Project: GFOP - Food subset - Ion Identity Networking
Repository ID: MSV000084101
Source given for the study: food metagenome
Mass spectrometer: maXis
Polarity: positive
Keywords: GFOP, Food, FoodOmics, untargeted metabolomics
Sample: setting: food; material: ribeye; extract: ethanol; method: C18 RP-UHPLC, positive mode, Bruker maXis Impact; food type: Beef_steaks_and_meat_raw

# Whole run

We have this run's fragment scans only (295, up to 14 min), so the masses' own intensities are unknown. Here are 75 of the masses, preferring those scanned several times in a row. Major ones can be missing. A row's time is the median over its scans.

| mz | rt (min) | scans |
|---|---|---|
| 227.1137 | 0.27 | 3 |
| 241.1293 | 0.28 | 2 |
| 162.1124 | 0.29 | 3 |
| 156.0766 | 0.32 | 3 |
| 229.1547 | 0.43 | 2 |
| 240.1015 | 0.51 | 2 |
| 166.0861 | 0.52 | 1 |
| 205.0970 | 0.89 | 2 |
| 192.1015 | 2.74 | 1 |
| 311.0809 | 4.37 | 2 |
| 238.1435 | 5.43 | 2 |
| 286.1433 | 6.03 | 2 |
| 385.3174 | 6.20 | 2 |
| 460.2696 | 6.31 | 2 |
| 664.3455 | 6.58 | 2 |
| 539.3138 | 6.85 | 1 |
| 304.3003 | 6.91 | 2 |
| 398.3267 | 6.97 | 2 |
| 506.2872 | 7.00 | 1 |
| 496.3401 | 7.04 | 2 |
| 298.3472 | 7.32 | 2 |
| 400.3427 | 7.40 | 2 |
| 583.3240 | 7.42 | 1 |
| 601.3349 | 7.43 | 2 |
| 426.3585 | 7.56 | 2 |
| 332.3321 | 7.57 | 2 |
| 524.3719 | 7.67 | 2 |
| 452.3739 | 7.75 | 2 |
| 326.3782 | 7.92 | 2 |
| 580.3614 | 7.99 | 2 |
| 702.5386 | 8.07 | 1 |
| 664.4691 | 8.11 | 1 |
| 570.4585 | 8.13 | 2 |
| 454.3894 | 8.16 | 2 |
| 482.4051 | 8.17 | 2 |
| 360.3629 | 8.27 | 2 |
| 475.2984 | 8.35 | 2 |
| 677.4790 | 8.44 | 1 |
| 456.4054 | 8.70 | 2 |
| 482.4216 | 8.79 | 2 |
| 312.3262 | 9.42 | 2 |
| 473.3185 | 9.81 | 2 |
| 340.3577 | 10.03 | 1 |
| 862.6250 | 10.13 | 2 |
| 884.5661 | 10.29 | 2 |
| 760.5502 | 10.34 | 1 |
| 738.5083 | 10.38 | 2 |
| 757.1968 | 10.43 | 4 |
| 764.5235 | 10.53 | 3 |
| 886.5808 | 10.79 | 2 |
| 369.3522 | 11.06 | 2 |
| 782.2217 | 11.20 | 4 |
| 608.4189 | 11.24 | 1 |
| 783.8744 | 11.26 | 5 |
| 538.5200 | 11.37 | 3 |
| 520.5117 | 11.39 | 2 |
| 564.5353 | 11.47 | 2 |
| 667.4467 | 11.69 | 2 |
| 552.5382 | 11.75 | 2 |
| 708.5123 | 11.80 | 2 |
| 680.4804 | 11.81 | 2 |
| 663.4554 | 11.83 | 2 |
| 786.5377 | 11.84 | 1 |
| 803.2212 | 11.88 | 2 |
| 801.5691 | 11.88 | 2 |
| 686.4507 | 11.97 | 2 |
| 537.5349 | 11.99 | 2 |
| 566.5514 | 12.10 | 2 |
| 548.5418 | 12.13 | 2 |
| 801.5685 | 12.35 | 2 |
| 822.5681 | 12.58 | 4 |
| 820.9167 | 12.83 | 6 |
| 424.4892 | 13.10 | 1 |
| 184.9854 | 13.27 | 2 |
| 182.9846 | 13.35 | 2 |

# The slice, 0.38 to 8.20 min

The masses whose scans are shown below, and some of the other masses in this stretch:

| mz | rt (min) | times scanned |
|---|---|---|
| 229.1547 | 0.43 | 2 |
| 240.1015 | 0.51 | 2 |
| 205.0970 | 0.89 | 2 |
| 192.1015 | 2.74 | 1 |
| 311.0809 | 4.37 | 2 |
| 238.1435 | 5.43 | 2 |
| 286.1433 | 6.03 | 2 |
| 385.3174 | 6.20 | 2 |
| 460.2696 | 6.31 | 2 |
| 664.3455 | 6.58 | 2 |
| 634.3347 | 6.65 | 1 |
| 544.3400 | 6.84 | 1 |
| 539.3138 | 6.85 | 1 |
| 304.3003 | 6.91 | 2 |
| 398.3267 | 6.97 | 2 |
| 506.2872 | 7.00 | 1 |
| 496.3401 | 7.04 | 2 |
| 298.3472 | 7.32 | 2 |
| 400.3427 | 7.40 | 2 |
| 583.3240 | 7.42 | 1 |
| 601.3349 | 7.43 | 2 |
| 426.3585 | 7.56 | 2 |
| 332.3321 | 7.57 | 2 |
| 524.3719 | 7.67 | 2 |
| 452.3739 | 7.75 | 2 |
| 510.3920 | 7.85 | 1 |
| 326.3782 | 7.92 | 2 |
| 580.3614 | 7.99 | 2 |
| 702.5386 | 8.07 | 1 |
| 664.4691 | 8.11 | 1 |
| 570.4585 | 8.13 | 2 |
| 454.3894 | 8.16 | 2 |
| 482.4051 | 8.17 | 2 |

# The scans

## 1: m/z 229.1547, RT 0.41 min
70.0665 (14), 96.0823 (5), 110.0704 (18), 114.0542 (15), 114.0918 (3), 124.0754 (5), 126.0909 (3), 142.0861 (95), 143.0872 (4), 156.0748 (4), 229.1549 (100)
[M]+ of C11H21N2O3; best candidate, uncertain: Tmap, CC(C(=O)N1CCCC1C(=O)[O-])[N+](C)(C)C. Estimated probability 0.67.
Annotated peaks:
- 114.0542 = C5H8NO2+
- 124.0754 = C7H10NO+
- 142.0861 = C7H12NO2+
- 229.1549 = C11H21N2O3+ precursor
Possible structures (probability):
- 67% Tmap, CC(C(=O)N1CCCC1C(=O)[O-])[N+](C)(C)C as [M]+
- 3% C[N+](C)(C)CCC(=O)N1CCCC1C(=O)O as [M]+ (in silico)
- 30% not listed

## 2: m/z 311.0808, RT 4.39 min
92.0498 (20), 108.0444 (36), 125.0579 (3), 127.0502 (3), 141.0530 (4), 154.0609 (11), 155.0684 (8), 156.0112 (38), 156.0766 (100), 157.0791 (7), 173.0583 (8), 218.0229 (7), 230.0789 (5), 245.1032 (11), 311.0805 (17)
[M+H]+ of C12H14N4O4S, probably Sulfadimethoxine, COc1cc(NS(=O)(=O)c2ccc(N)cc2)nc(OC)n1. Estimated probability 0.79. Likely class: Benzene and substituted derivatives.
Annotated peaks:
- 92.0498 = C6H6N+ from *c1ccc(N)cc1
- 108.0444 = C6H6NO+
- 154.0609 = C6H8N3O2+ from *Nc1cc(OC)nc(OC)n1
- 156.0112 = C6H6NO2S+ from *S(=O)(=O)c1ccc(N)cc1
- 156.0766 = C6H10N3O2+ from *Nc1cc(OC)nc(OC)n1
- 218.0229 = C6H8N3O4S+ from *S(=O)(=O)Nc1cc(OC)nc(OC)n1
- 245.1032 = C12H13N4O2+
- 311.0805 = C12H15N4O4S+ precursor
Possible structures for C12H14N4O4S [M+H]+ (probability):
- 79% Sulfadimethoxine, COc1cc(NS(=O)(=O)c2ccc(N)cc2)nc(OC)n1
- 9% sulphamoprine, COc1cc(OC)nc(NS(=O)(=O)c2ccc(N)cc2)n1
- 5% Sulfadoxine, COc1ncnc(NS(=O)(=O)c2ccc(N)cc2)c1OC
- 7% not listed

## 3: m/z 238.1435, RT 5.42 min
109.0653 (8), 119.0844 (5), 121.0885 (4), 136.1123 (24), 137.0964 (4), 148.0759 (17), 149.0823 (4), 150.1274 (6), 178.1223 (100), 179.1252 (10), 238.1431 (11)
Likely formula C13H19NO3 ([M+H]+, ion C13H20NO3+). Estimated probability 0.86.
Annotated peaks:
- 109.0653 = C7H9O+
- 136.1123 = C9H14N+
- 137.0964 = C9H13O+
- 148.0759 = C9H10NO+
- 150.1274 = C10H16N+
- 178.1223 = C11H16NO+
- 238.1431 = C13H20NO3+ precursor

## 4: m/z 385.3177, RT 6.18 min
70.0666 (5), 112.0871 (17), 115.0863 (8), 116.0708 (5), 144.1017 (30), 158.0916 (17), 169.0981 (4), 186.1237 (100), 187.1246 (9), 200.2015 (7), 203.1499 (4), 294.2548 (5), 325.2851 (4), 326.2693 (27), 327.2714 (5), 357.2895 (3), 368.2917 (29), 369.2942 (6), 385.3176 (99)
Likely Ethyl lauroyl arginate, CCCCCCCCCCCC(=O)NC(CCCN=C(N)N)C(=O)OCC or a close isomer (C20H40N4O3, [M+H]+). Estimated probability 0.79. Likely class: Carboxylic acids and derivatives.
Annotated peaks:
- 112.0871 = C5H10N3+
- 115.0863 = C5H11N2O+
- 116.0708 = C5H10NO2+
- 144.1017 = C7H14NO2+
- 158.0916 = C6H12N3O2+
- 169.0981 = C8H13N2O2+
- 186.1237 = C8H16N3O2+
- 200.2015 = C12H26NO+
- 294.2548 = C17H32N3O+
- 326.2693 = C19H36NO3+
- 368.2917 = C20H38N3O3+
- 385.3176 = C20H41N4O3+ precursor

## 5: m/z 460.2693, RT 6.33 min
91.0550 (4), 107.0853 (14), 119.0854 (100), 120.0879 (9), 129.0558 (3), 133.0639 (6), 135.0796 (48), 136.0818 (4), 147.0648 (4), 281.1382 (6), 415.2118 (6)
By mass alone: 119.0854 C9H11+, 107.0853 C8H11+. No confident formula. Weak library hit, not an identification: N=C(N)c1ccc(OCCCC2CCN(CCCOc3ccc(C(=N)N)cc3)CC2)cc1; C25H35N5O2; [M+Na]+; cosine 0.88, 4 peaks.

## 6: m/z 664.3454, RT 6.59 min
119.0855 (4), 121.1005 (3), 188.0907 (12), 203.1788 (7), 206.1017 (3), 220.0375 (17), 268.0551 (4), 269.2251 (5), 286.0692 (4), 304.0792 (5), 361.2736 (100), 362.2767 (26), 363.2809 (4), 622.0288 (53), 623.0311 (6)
Likely formula C31H54NO12P ([M+H]+, ion C31H55NO12P+). Estimated probability 0.88.
Annotated peaks:
- 188.0907 = C8H14NO4+
- 203.1788 = C15H23+
- 220.0375 = C7H11NO5P+
- 269.2251 = C20H29+
- 304.0792 = C8H19NO9P+
- 361.2736 = C23H37O3+
Possible structures for C31H54NO12P [M+H]+ (probability):
- 15% CCCCCC=CCC=CCC=CCC=CCCCC(=O)OC(CO)COP(=O)(O)OCCNCC1(O)OCC(O)C(O)C1O (in silico)
- 6% CCCCCC=CCC=CCC=CCC=CCCCC(=O)OCC(O)COP(=O)(O)OCCNCC1(O)OCC(O)C(O)C1O (in silico)
- 79% not listed

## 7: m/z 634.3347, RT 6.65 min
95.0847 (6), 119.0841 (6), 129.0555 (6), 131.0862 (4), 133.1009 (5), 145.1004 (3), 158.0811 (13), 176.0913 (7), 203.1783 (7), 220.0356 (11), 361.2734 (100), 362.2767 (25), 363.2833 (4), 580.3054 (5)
Tentative composition C30H53NO11P+. Estimated probability 0.54.
Annotated peaks:
- 95.0847 = C7H11+
- 129.0555 = C6H9O3+
- 133.1009 = C10H13+
- 158.0811 = C7H12NO3+
- 176.0913 = C7H14NO4+
- 203.1783 = C15H23+
- 220.0356 = C7H11NO5P+
- 361.2734 = C23H37O3+
- 580.3054 = C30H47NO8P+

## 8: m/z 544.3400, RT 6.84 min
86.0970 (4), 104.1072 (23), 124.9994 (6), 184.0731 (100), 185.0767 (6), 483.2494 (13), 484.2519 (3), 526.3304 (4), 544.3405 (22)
Likely the lipid LPC 20:4 (C28H50NO7P, [M+H]+). Estimated probability 0.88.
Annotated peaks:
- 86.0970 = C5H12N+
- 104.1072 = C5H14NO+
- 124.9994 = C2H6O4P+
- 184.0731 = C5H15NO4P+
- 526.3304 = C28H49NO6P+
- 544.3405 = C28H51NO7P+ precursor

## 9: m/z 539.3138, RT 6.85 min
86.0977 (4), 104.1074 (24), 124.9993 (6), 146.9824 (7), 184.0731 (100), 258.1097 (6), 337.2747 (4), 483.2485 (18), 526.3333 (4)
Neutral losses: C4H8 to 483.2485. By mass alone: 104.1074 C5H14NO+. Often a marker: 104.1074 (choline); isomers are possible. No confident formula. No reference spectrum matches.

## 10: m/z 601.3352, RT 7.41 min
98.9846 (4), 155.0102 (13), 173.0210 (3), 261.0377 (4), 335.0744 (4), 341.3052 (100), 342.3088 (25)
Likely the lipid LPI 18:0 (C27H53O12P, [M+H]+). Estimated probability 0.78.
Annotated peaks:
- 155.0102 = C3H8O5P+
- 341.3052 = C21H41O3+

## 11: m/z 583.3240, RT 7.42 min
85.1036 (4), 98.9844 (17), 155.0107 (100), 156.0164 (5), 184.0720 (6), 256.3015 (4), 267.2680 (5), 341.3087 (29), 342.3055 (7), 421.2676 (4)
Appears at about the same time as scan 10, and the two masses fit one molecule, C27H53O12P, as [M+H]+ there and [M+H-H2O]+ here. Likely the lipid LPI 18:0 (C27H53O12P, [M+H-H2O]+). Estimated probability 0.78.
Annotated peaks:
- 98.9844 = H4O4P+
- 155.0107 = C3H8O5P+
- 267.2680 = C18H35O+

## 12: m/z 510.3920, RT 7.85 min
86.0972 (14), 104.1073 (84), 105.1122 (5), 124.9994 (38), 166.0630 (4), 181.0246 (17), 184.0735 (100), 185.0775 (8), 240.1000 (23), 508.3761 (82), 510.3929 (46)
Likely formula C26H56NO6P ([M+H]+, ion C26H57NO6P+). Estimated probability 0.98. Likely class: Glycerophospholipids.
Annotated peaks:
- 86.0972 = C5H12N+
- 104.1073 = C5H14NO+
- 124.9994 = C2H6O4P+
- 166.0630 = C5H13NO3P+
- 184.0735 = C5H15NO4P+
- 240.1000 = C8H19NO5P+
- 510.3929 = C26H57NO6P+ precursor

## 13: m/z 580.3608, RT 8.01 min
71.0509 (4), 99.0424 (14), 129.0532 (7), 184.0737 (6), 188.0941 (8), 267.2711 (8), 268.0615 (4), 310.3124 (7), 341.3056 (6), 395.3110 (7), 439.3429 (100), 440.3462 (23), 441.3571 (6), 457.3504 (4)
Tentative composition C28H55NO9P+. A better scan would help confirm this. Estimated probability 0.74.
Annotated peaks:
- 184.0737 = C5H15NO4P+
- 341.3056 = C21H41O3+
- 439.3429 = C26H47O5+
- 441.3571 = C26H49O5+
- 457.3504 = C26H49O6+

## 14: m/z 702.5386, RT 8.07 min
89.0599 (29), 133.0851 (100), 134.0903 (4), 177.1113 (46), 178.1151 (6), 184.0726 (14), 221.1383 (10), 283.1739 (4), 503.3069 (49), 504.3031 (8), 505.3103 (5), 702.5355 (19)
Tentative composition C35H76NO12+. Estimated probability 0.63.
Annotated peaks:
- 89.0599 = C4H9O2+
- 133.0851 = C6H13O3+
- 177.1113 = C8H17O4+
- 221.1383 = C10H21O5+
- 283.1739 = C12H27O7+
- 503.3069 = C22H47O12+
- 504.3031 = C21H46NO12+
- 702.5355 = C35H76NO12+ precursor
Possible structures for C35H72O12 [M+NH4]+ (probability):
- 26% CCCCCCCCCCCCCOCCOCCOCCOCCOCCOCCOCCOCCOCCOCCOCCO
- 4% CCCCCCCCCCCC(C)OCCOCCOCCOCCOCCOCCOCCOCCOCCOCCOCCO (in silico)
- 70% not listed

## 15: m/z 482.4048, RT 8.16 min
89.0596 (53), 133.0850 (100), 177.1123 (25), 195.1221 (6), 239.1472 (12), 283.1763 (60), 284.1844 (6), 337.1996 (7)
Likely formula C25H52O7 ([M+NH4]+, ion C25H56NO7+). Estimated probability 0.87. Likely class: Organooxygen compounds.
Annotated peaks:
- 195.1221 = C8H19O5+
- 283.1763 = C12H27O7+
Possible structures for C25H52O7 [M+NH4]+ (probability):
- 24% CCCCCCCCCCCCCOCCOCCOCCOCCOCCOCCO
- 8% CCCCCCCCCCCC(C)OCCOCCOCCOCCOCCOCCO (in silico)
- 68% not listed

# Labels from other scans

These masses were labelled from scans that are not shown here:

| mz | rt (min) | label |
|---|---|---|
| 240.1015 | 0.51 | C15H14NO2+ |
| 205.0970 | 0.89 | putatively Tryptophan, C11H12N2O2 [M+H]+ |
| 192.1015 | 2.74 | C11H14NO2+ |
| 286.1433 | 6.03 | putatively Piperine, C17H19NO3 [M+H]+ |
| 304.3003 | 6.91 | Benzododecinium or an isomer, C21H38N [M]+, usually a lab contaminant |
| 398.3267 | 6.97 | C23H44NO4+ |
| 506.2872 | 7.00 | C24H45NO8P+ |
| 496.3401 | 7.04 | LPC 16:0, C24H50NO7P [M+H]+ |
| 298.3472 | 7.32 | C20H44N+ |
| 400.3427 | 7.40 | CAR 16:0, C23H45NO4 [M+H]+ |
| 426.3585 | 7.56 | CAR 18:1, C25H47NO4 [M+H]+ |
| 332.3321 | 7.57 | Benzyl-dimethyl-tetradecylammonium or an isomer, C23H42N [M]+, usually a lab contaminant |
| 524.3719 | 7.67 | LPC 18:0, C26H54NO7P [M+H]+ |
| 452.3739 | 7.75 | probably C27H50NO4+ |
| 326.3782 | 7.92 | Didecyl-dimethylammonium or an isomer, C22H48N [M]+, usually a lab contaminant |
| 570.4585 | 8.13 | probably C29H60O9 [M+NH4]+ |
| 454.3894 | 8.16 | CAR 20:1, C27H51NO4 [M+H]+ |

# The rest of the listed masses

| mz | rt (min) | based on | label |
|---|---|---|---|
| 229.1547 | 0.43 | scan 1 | tentatively Tmap, C11H21N2O3 [M]+ |
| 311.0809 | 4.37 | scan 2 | likely Sulfadimethoxine, C12H14N4O4S [M+H]+, often an added standard |
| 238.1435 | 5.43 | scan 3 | probably C13H19NO3 [M+H]+ |
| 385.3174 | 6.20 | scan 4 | likely Ethyl lauroyl arginate or an isomer, C20H40N4O3 [M+H]+ |
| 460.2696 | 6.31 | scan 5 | unknown |
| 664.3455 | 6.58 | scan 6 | probably C31H54NO12P [M+H]+ |
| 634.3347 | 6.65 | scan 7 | tentatively C30H53NO11P+ |
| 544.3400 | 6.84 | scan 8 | likely LPC 20:4, C28H50NO7P [M+H]+ |
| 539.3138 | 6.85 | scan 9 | unknown |
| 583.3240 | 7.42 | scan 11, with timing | probably [M+H-H2O]+ of the molecule that gives 601.3349 (likely LPI 18:0) |
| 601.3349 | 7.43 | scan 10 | likely LPI 18:0, C27H53O12P [M+H]+ |
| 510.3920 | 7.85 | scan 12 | probably C26H56NO6P [M+H]+ |
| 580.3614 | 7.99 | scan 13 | tentatively C28H55NO9P+ |
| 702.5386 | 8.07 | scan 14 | tentatively C35H76NO12+ |
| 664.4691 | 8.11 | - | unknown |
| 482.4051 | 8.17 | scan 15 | probably C25H52O7 [M+NH4]+ |

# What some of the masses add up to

- At 7.43 min, 2 masses probably come from one molecule, likely LPI 18:0 (C27H53O12P): 601.3349 [M+H]+ and 583.3240 [M+H-H2O]+.